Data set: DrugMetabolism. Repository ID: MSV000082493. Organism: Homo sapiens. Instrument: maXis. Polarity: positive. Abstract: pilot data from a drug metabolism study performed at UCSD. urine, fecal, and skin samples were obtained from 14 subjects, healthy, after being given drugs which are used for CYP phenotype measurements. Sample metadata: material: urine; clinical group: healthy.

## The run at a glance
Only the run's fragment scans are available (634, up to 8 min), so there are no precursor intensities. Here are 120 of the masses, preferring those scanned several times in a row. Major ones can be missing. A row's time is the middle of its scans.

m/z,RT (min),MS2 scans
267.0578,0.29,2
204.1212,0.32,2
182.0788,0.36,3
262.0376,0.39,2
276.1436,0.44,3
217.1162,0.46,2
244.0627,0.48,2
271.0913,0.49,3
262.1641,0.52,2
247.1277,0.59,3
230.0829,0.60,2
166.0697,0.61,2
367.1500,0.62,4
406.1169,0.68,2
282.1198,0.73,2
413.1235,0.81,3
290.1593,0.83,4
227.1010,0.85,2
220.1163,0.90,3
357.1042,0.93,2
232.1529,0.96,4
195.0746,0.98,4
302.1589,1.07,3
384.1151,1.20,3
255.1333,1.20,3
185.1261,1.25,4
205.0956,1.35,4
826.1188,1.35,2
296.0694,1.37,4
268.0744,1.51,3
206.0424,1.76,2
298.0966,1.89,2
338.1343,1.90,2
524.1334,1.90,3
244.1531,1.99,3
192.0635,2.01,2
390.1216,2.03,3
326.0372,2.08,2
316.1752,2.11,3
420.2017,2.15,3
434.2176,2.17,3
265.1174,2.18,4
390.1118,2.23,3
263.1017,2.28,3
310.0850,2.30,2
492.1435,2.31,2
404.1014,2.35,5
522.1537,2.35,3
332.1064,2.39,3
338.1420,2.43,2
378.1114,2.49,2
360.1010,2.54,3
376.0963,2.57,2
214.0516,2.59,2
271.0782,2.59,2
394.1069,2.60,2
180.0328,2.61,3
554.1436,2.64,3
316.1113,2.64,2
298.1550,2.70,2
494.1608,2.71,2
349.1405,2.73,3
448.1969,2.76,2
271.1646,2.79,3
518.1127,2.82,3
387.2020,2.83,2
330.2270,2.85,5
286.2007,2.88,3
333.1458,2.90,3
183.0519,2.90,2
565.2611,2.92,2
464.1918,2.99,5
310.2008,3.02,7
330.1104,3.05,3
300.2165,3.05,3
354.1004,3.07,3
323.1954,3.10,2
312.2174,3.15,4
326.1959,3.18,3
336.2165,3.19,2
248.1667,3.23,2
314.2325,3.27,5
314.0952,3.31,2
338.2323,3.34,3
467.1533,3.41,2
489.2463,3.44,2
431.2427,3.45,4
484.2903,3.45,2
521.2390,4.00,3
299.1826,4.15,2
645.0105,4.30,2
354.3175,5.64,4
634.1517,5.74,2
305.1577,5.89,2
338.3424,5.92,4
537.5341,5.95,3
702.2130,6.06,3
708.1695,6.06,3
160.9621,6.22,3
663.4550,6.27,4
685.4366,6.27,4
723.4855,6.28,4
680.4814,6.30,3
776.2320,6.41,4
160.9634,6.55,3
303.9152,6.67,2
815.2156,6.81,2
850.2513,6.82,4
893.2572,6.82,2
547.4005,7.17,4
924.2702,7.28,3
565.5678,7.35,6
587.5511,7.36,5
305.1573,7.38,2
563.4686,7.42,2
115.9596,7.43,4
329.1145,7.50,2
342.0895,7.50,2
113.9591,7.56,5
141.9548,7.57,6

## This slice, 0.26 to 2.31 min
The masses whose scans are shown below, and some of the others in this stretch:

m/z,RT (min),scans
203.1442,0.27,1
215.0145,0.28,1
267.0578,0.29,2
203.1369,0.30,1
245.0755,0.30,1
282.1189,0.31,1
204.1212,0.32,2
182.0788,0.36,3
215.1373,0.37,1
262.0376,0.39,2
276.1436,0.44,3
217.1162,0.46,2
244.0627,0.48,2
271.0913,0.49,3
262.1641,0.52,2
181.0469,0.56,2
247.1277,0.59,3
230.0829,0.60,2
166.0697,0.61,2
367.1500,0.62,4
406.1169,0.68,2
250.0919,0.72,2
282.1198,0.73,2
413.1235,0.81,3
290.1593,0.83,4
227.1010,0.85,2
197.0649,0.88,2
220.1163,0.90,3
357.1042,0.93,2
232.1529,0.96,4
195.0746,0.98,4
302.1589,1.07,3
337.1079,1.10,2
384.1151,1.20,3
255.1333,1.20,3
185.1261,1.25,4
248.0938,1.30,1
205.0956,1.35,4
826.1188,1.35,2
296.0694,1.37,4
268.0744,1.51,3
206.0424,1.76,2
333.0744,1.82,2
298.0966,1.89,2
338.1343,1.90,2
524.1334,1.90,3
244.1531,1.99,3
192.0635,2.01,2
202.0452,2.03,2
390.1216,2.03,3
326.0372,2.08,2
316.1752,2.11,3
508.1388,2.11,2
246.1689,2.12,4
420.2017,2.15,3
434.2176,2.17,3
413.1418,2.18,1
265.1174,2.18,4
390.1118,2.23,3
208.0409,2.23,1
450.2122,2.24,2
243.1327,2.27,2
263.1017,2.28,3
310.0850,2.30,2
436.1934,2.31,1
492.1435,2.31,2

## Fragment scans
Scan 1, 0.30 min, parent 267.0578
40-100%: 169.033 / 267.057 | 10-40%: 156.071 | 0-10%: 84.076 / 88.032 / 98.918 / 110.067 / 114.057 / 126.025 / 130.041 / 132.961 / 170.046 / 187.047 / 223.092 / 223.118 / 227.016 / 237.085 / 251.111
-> [M+Na]+ of C9H12N2O6, probably Pseudouridine, O=c1[nH]cc(C2OC(CO)C(O)C2O)c(=O)[nH]1. This ion alone may not settle the call. (p = 0.81).
Fragment ions:
- m/z 187.047 C8H8N2NaO2+ (CH4O4 lost)
- m/z 267.057 precursor

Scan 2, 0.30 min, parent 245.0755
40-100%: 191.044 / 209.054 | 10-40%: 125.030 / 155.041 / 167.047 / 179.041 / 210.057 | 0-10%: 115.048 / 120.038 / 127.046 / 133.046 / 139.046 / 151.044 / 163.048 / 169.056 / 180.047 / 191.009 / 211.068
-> Comes out with scan 1, and together they fit one molecule, C9H12N2O6, as [M+Na]+ there and [M+H]+ here. Formula C9H12N2O6, ion [M+H]+. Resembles Pseudouridine (c1(O)nc(O)ncc1C1OC(CO)C(O)C1O) but not peak for peak; possibly an isomer.
Fragment ions:
- m/z 163.048 C8H7N2O2+
- m/z 191.044 C9H7N2O3+ (3 H2O lost)
- m/z 209.054 C9H9N2O4+ (2 H2O lost)

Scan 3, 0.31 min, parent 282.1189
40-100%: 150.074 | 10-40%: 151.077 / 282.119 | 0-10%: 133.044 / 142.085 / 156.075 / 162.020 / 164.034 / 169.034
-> Composition C11H16N5O4+; not identified further. (p = 0.99)

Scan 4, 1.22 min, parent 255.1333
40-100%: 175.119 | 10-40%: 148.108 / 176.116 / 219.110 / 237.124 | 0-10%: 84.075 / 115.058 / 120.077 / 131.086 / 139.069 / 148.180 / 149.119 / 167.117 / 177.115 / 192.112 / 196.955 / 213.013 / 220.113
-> [M+H]+ of C12H18N2O4; best candidate, uncertain: pyrraline, NC(CCCCn1c(C=O)ccc1CO)C(=O)O. (p = 0.62).
Fragment ions:
- m/z 131.086 C10H11+
- m/z 167.117 C9H15N2O+ (C3H4O3 lost)
- m/z 219.110 C12H15N2O2+ (2 H2O lost)
- m/z 237.124 C12H17N2O3+ (H2O lost)
Chance of each structure for C12H18N2O4 [M+H]+:
- 62% pyrraline, NC(CCCCn1c(C=O)ccc1CO)C(=O)O
- 3% NCCCCC(C(=O)O)n1c(C=O)ccc1CO (in silico)
- 35% something else

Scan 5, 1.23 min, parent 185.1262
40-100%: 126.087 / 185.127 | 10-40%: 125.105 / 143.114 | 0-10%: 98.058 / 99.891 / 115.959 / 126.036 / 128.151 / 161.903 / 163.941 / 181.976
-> Ion formula probably C9H17N2O2+. This scan alone may not settle the call.

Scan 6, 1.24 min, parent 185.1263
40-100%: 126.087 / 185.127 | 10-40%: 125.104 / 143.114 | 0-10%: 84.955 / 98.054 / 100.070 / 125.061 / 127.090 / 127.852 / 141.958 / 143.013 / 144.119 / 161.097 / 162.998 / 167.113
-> Ion formula probably C9H17N2O2+. This scan alone may not settle the call.

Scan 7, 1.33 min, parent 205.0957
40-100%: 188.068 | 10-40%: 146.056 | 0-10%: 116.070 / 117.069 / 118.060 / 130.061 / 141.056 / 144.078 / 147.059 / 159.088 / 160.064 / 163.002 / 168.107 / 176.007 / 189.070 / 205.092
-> Ion formula probably C11H13N2O2+. This scan alone may not settle the call.

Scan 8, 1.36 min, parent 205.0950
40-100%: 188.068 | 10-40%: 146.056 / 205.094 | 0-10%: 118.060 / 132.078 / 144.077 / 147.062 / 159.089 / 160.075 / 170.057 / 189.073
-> [M+H]+ of C11H12N2O2; best candidate, uncertain: Tryptophan, NC(Cc1c[nH]c2ccccc12)C(=O)O. This scan alone may not settle the call. (p = 0.66).
Fragment ions:
- m/z 188.068 C11H10NO2+ (NH3 lost)
- m/z 205.094 precursor
Chance of each structure for C11H12N2O2 [M+H]+:
- 66% Tryptophan, NC(Cc1c[nH]c2ccccc12)C(=O)O
- 34% something else

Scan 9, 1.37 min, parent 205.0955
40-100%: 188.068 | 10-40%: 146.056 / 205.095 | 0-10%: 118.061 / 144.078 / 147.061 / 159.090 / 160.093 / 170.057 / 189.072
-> Level 2: Tryptophan | C11H12N2O2 | [M+H]+ | NC(Cc1c[nH]c2ccccc12)C(=O)O The isomer O=C(O)CNCc1c[nH]c2ccccc12 fits about as well.
Fragment ions:
- m/z 159.090 C10H11N2+ (CH2O2 lost)
- m/z 188.068 C11H10NO2+ (NH3 lost)
- m/z 205.095 precursor

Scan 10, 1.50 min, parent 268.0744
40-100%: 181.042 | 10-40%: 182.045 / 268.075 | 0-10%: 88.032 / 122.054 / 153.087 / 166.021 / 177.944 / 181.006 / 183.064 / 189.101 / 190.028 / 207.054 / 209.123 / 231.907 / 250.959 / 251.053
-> [M+H]+ of C11H13N3O3S; best candidate, uncertain: COc1ccc2nc(SCC(N)C(=O)O)[nH]c2c1. (p = 0.69).
Fragment ions:
- m/z 181.006 C7H5N2O2S+ (C4H9NO lost)
- m/z 181.042 C8H9N2OS+ (C3H5NO2 lost)
- m/z 190.028 C5H8N3O3S+ (C6H6 lost)
- m/z 268.075 precursor
Chance of each structure for C11H13N3O3S [M+H]+:
- 69% COc1ccc2nc(SCC(N)C(=O)O)[nH]c2c1
- 31% something else

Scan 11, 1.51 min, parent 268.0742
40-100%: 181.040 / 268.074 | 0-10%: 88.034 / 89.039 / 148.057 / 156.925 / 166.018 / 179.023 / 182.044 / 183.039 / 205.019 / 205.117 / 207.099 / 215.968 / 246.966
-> [M+H]+ of C11H13N3O3S, probably COc1ccc2nc(SCC(N)C(=O)O)[nH]c2c1. (p = 0.70).
Chance of each structure for C11H13N3O3S [M+H]+:
- 70% COc1ccc2nc(SCC(N)C(=O)O)[nH]c2c1
- 30% something else

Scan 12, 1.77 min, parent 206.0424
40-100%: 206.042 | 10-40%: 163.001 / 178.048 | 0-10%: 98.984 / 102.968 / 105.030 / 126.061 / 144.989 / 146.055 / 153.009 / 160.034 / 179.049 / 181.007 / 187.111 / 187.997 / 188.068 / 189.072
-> Composition C10H8NO4+; not identified further. This scan alone may not settle the call.

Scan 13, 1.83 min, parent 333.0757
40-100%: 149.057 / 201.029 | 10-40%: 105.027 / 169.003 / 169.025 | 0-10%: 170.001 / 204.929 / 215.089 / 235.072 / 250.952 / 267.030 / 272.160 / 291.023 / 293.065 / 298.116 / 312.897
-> Ranked ion formulas (unconfirmed): C12H17N2O7S+ 0.13. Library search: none.

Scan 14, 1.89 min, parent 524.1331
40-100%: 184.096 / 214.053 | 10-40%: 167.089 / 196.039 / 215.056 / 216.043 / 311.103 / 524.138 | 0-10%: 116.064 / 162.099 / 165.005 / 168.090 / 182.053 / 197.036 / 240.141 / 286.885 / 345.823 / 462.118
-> Ranked ion formulas (unconfirmed): C22H26N3O10S+ 0.11. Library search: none.

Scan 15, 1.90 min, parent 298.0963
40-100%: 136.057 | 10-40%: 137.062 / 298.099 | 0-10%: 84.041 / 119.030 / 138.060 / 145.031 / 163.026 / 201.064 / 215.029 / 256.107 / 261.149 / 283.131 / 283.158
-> [M+H]+ of C11H15N5O3S, probably 5'-methylthioadenosine, CSCC1OC(n2cnc3c(N)ncnc32)C(O)C1O. (p = 0.70).
Fragment ions:
- m/z 145.031 C6H9O2S+
- m/z 298.099 precursor
Chance of each structure for C11H15N5O3S [M+H]+:
- 70% 5'-methylthioadenosine, CSCC1OC(n2cnc3c(N)ncnc32)C(O)C1O
- 30% something else

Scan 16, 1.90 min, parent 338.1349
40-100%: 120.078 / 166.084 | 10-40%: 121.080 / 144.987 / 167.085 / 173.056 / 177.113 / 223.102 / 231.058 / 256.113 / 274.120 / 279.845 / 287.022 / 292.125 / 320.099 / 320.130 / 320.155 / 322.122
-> Ion formula probably C15H20N3O6+. (p = 0.59).
Fragment ions:
- m/z 144.987 C3HN2O5+
- m/z 166.084 C9H12NO2+
- m/z 173.056 C6H9N2O4+
- m/z 231.058 C8H11N2O6+
- m/z 274.120 C14H16N3O3+ (CH2O2 + H2O lost)
Chance of each structure for C15H19N3O6 [M+H]+:
- 13% Asp-Gly-Phe, NC(CC(=O)O)C(=O)NCC(=O)NC(Cc1ccccc1)C(=O)O
- 6% O=C(CO)NCC(=O)NCC(=O)NC(Cc1ccccc1)C(=O)O
- 4% Gly-Asp-Phe, NCC(=O)NC(CC(=O)O)C(=O)NC(Cc1ccccc1)C(=O)O
- 77% something else

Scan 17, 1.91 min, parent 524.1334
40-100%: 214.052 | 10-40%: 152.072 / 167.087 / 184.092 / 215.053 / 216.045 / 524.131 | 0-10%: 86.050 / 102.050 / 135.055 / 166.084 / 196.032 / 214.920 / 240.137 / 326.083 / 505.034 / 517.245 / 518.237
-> Ranked ion formulas (unconfirmed): C22H26N3O10S+ 0.08. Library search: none.

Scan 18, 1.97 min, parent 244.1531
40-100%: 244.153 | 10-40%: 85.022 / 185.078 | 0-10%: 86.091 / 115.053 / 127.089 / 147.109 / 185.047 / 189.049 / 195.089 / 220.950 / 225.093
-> Composition C12H22NO4+; not identified further. (p = 0.98). Likely class: Fatty Acyls. This scan alone may not settle the call.
Fragment ions:
- m/z 115.053 C9H7+
- m/z 185.078 C9H13O4+ (C3H9N lost)
- m/z 244.153 precursor

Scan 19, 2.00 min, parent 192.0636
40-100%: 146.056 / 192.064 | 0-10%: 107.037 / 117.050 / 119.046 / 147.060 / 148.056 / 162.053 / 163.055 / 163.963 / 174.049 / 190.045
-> Composition C10H10NO3+; not identified further. This scan alone may not settle the call.

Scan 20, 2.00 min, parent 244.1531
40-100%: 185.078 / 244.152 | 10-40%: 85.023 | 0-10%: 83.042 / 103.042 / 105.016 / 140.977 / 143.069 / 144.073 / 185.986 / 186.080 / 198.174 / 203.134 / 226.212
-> Composition C12H22NO4+; not identified further.

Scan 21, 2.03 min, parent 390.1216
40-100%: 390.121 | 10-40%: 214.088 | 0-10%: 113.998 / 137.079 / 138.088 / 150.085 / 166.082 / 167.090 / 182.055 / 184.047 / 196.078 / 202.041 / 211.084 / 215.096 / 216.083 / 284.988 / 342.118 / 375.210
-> Ion C16H24NO8S+, likely [M]+ of C16H24NO8S; structure open. (p = 0.74). Likely class: Cinnamic acids and derivatives. This scan alone may not settle the call.
Fragment ions:
- m/z 196.078 C10H14NOS+
- m/z 214.088 C10H16NO2S+
- m/z 216.083 C13H14NS+
- m/z 390.121 precursor
Chance of each structure for C16H24NO8S [M]+:
- 12% COc1cc(C=CC(=O)OCC[N+](C)(C)C)cc(OC)c1OS(=O)(=O)O (in silico)
- 88% something else

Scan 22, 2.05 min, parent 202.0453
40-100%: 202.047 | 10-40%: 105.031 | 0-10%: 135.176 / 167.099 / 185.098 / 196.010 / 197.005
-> Composition C9H9NNaO3+; not identified further. This ion alone may not settle the call.

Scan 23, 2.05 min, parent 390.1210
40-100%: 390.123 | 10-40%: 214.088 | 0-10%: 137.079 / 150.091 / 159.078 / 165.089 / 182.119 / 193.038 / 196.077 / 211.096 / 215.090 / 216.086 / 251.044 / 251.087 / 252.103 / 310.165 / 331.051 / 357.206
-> Ion C16H24NO8S+, likely [M]+ of C16H24NO8S; structure open. This scan alone may not settle the call. (p = 0.76).
Fragment ions:
- m/z 137.079 C5H13O4+
- m/z 150.091 C9H12NO+
- m/z 159.078 C11H11O+
- m/z 165.089 C10H13O2+
- m/z 211.096 C11H15O4+
- m/z 214.088 C10H16NO2S+
- m/z 216.086 C9H14NO5+
- m/z 252.103 C13H18NO2S+
- m/z 310.165 C16H24NO5+ (SO3 lost)
- m/z 390.123 precursor
Chance of each structure for C16H24NO8S [M]+:
- 12% COc1cc(C=CC(=O)OCC[N+](C)(C)C)cc(OC)c1OS(=O)(=O)O (in silico)
- 88% something else

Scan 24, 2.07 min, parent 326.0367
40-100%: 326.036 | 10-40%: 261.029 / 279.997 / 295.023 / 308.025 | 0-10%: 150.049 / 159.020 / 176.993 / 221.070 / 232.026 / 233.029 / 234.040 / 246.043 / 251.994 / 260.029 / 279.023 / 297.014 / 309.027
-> [M+H]+ of C11H11N5O3S2; best candidate, uncertain: Urothion, CSc1c(C(O)CO)sc2nc3nc(N)[nH]c(=O)c3nc12. This scan alone may not settle the call. (p = 0.66).
Fragment ions:
- m/z 232.026 C9H6N5OS+ (C2H6O2S lost)
- m/z 246.043 C10H8N5OS+ (CH4O2S lost)
- m/z 260.029 C7H10N5O2S2+ (C4H2O lost)
- m/z 279.997 C9H6N5O2S2+ (C2H6O lost)
- m/z 308.025 C11H10N5O2S2+ (H2O lost)
- m/z 326.036 precursor
Chance of each structure for C11H11N5O3S2 [M+H]+:
- 66% Urothion, CSc1c(C(O)CO)sc2nc3nc(N)[nH]c(=O)c3nc12
- 34% something else

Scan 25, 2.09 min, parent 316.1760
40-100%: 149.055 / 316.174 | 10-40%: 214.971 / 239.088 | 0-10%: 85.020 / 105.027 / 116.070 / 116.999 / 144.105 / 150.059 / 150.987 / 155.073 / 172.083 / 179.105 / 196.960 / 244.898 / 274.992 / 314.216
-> Ion formula probably C15H26NO6+. This scan alone may not settle the call. Much of the strong signal is not assigned to this ion.

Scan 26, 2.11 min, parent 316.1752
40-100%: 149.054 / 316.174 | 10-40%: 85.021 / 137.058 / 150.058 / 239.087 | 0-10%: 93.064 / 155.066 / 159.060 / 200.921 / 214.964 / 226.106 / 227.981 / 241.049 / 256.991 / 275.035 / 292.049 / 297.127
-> Ion formula probably C15H26NO6+. This scan alone may not settle the call. Much of the strong signal is not assigned to this ion.

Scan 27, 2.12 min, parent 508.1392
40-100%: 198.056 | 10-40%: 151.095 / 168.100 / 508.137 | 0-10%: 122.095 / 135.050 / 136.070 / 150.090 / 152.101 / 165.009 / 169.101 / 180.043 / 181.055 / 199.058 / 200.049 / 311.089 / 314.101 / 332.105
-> Ion formula probably C22H26N3O9S+. (p = 0.54).
Fragment ions:
- m/z 136.070 C3H10N3O3+
- m/z 151.095 C6H15O4+
- m/z 168.100 C9H14NO2+
- m/z 332.105 C16H18N3O3S+
- m/z 508.137 precursor
Chance of each structure for C22H25N3O9S [M+H]+:
- 14% COc1c(C)cnc(CS(=O)c2nc3ccc(OC4OC(C(=O)O)C(O)C(O)C4O)cc3[nH]2)c1C (in silico)
- 86% something else

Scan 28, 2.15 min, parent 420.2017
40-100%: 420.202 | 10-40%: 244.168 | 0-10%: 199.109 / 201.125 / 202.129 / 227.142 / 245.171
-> Tentatively O=C(O)C1OC(Oc2ccc3c(c2)C24CCCCC2C(C3)NCC4)C(O)C(O)C1O or a related isomer (C22H29NO7, [M+H]+). (p = 0.68).
Fragment ions:
- m/z 199.109 C14H15O+
- m/z 201.125 C14H17O+
- m/z 227.142 C16H19O+
- m/z 244.168 C16H22NO+
- m/z 420.202 precursor

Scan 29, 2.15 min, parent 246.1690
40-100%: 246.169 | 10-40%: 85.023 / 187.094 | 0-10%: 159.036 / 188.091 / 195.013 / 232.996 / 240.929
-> Composition C12H24NO4+; not identified further. This scan alone may not settle the call.

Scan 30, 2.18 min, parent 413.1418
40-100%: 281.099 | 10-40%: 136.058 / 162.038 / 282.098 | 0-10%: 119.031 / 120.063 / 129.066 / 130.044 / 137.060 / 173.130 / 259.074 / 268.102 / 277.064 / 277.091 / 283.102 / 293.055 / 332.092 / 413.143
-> [M+H]+ of N6-Threonylcarbamoyladenosine (C15H20N6O8); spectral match. CC(O)C(NC(=O)Nc1ncnc2c1ncn2C1OC(CO)C(O)C1O)C(=O)O

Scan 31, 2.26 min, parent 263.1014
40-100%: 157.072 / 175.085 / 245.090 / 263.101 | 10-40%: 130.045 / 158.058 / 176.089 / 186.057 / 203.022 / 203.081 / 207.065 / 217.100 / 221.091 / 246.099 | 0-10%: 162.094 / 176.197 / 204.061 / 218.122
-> Ion C13H15N2O4+, likely [M+H]+ of C13H14N2O4; structure open. (p = 0.76).
Fragment ions:
- m/z 175.085 C10H11N2O+ (C3H4O3 lost)
- m/z 203.081 C11H11N2O2+ (C2H4O2 lost)
- m/z 207.065 C11H11O4+ (C2H4N2 lost)
- m/z 221.091 C11H13N2O3+ (C2H2O lost)
- m/z 245.090 C13H13N2O3+ (H2O lost)
- m/z 263.101 precursor

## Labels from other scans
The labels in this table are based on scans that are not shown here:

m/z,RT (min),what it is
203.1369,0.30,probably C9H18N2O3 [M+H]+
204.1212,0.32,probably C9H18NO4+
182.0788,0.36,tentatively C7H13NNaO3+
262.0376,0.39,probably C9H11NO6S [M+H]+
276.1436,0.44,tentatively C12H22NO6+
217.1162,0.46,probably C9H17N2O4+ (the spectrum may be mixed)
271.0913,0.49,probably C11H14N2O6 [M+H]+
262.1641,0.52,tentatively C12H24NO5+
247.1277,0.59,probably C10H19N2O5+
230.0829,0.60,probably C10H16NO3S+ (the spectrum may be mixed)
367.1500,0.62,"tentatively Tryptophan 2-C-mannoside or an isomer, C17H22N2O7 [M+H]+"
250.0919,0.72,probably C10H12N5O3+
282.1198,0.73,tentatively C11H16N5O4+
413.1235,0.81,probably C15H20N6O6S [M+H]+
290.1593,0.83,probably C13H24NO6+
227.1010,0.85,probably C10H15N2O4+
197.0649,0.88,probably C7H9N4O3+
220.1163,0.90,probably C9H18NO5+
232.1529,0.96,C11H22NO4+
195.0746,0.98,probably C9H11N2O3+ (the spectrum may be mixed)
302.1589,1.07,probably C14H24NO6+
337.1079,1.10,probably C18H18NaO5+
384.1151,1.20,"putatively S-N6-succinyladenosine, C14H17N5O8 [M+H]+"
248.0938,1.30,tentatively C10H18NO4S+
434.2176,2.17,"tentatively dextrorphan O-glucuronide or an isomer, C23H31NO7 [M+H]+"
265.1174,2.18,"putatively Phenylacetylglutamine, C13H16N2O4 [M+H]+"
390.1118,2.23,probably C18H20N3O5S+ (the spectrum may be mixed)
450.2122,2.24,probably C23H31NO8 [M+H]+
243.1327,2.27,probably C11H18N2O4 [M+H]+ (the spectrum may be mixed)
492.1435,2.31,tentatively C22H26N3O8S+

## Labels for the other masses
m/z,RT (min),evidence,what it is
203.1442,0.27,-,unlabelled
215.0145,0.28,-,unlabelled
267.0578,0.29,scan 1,"likely Pseudouridine, C9H12N2O6 [M+Na]+"
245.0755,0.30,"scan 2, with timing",probably [M+H]+ of the molecule that gives 267.0578 (likely Pseudouridine)
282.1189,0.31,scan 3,C11H16N5O4+
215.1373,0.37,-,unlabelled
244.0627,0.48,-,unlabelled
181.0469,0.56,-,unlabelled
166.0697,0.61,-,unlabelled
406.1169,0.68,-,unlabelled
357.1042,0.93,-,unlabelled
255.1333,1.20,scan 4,"tentatively pyrraline, C12H18N2O4 [M+H]+"
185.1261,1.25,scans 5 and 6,tentatively C9H17N2O2+
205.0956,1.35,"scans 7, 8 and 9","putatively Tryptophan or an isomer, C11H12N2O2 [M+H]+"
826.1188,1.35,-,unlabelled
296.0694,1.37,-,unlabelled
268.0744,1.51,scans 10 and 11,"likely COc1ccc2nc(SCC(N)C(=O)O)[nH]c2c1, C11H13N3O3S [M+H]+"
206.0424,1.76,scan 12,probably C10H8NO4+
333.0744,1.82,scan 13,unlabelled
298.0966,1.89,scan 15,"likely 5'-methylthioadenosine, C11H15N5O3S [M+H]+"
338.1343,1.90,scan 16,tentatively C15H20N3O6+
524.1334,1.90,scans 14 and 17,unlabelled
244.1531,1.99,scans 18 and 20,probably C12H22NO4+
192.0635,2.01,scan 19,probably C10H10NO3+
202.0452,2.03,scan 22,probably C9H9NNaO3+
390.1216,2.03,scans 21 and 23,probably C16H24NO8S [M]+
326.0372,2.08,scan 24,"tentatively Urothion, C11H11N5O3S2 [M+H]+"
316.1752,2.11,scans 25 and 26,tentatively C15H26NO6+ (the spectrum may be mixed)
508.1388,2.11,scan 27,tentatively C22H26N3O9S+
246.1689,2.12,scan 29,probably C12H24NO4+
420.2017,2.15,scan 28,"tentatively O=C(O)C1OC(Oc2ccc3c(c2)C24CCCCC2C(C3)NCC4)C(O)C(O)C1O or an isomer, C22H29NO7 [M+H]+"
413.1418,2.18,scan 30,"putatively N6-Threonylcarbamoyladenosine, C15H20N6O8 [M+H]+"
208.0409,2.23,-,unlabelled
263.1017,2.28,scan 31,probably C13H14N2O4 [M+H]+
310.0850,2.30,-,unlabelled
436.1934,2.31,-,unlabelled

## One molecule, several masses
- At 0.29 min, 2 masses probably come from one molecule, likely Pseudouridine (C9H12N2O6): 267.0578 [M+Na]+ and 245.0755 [M+H]+.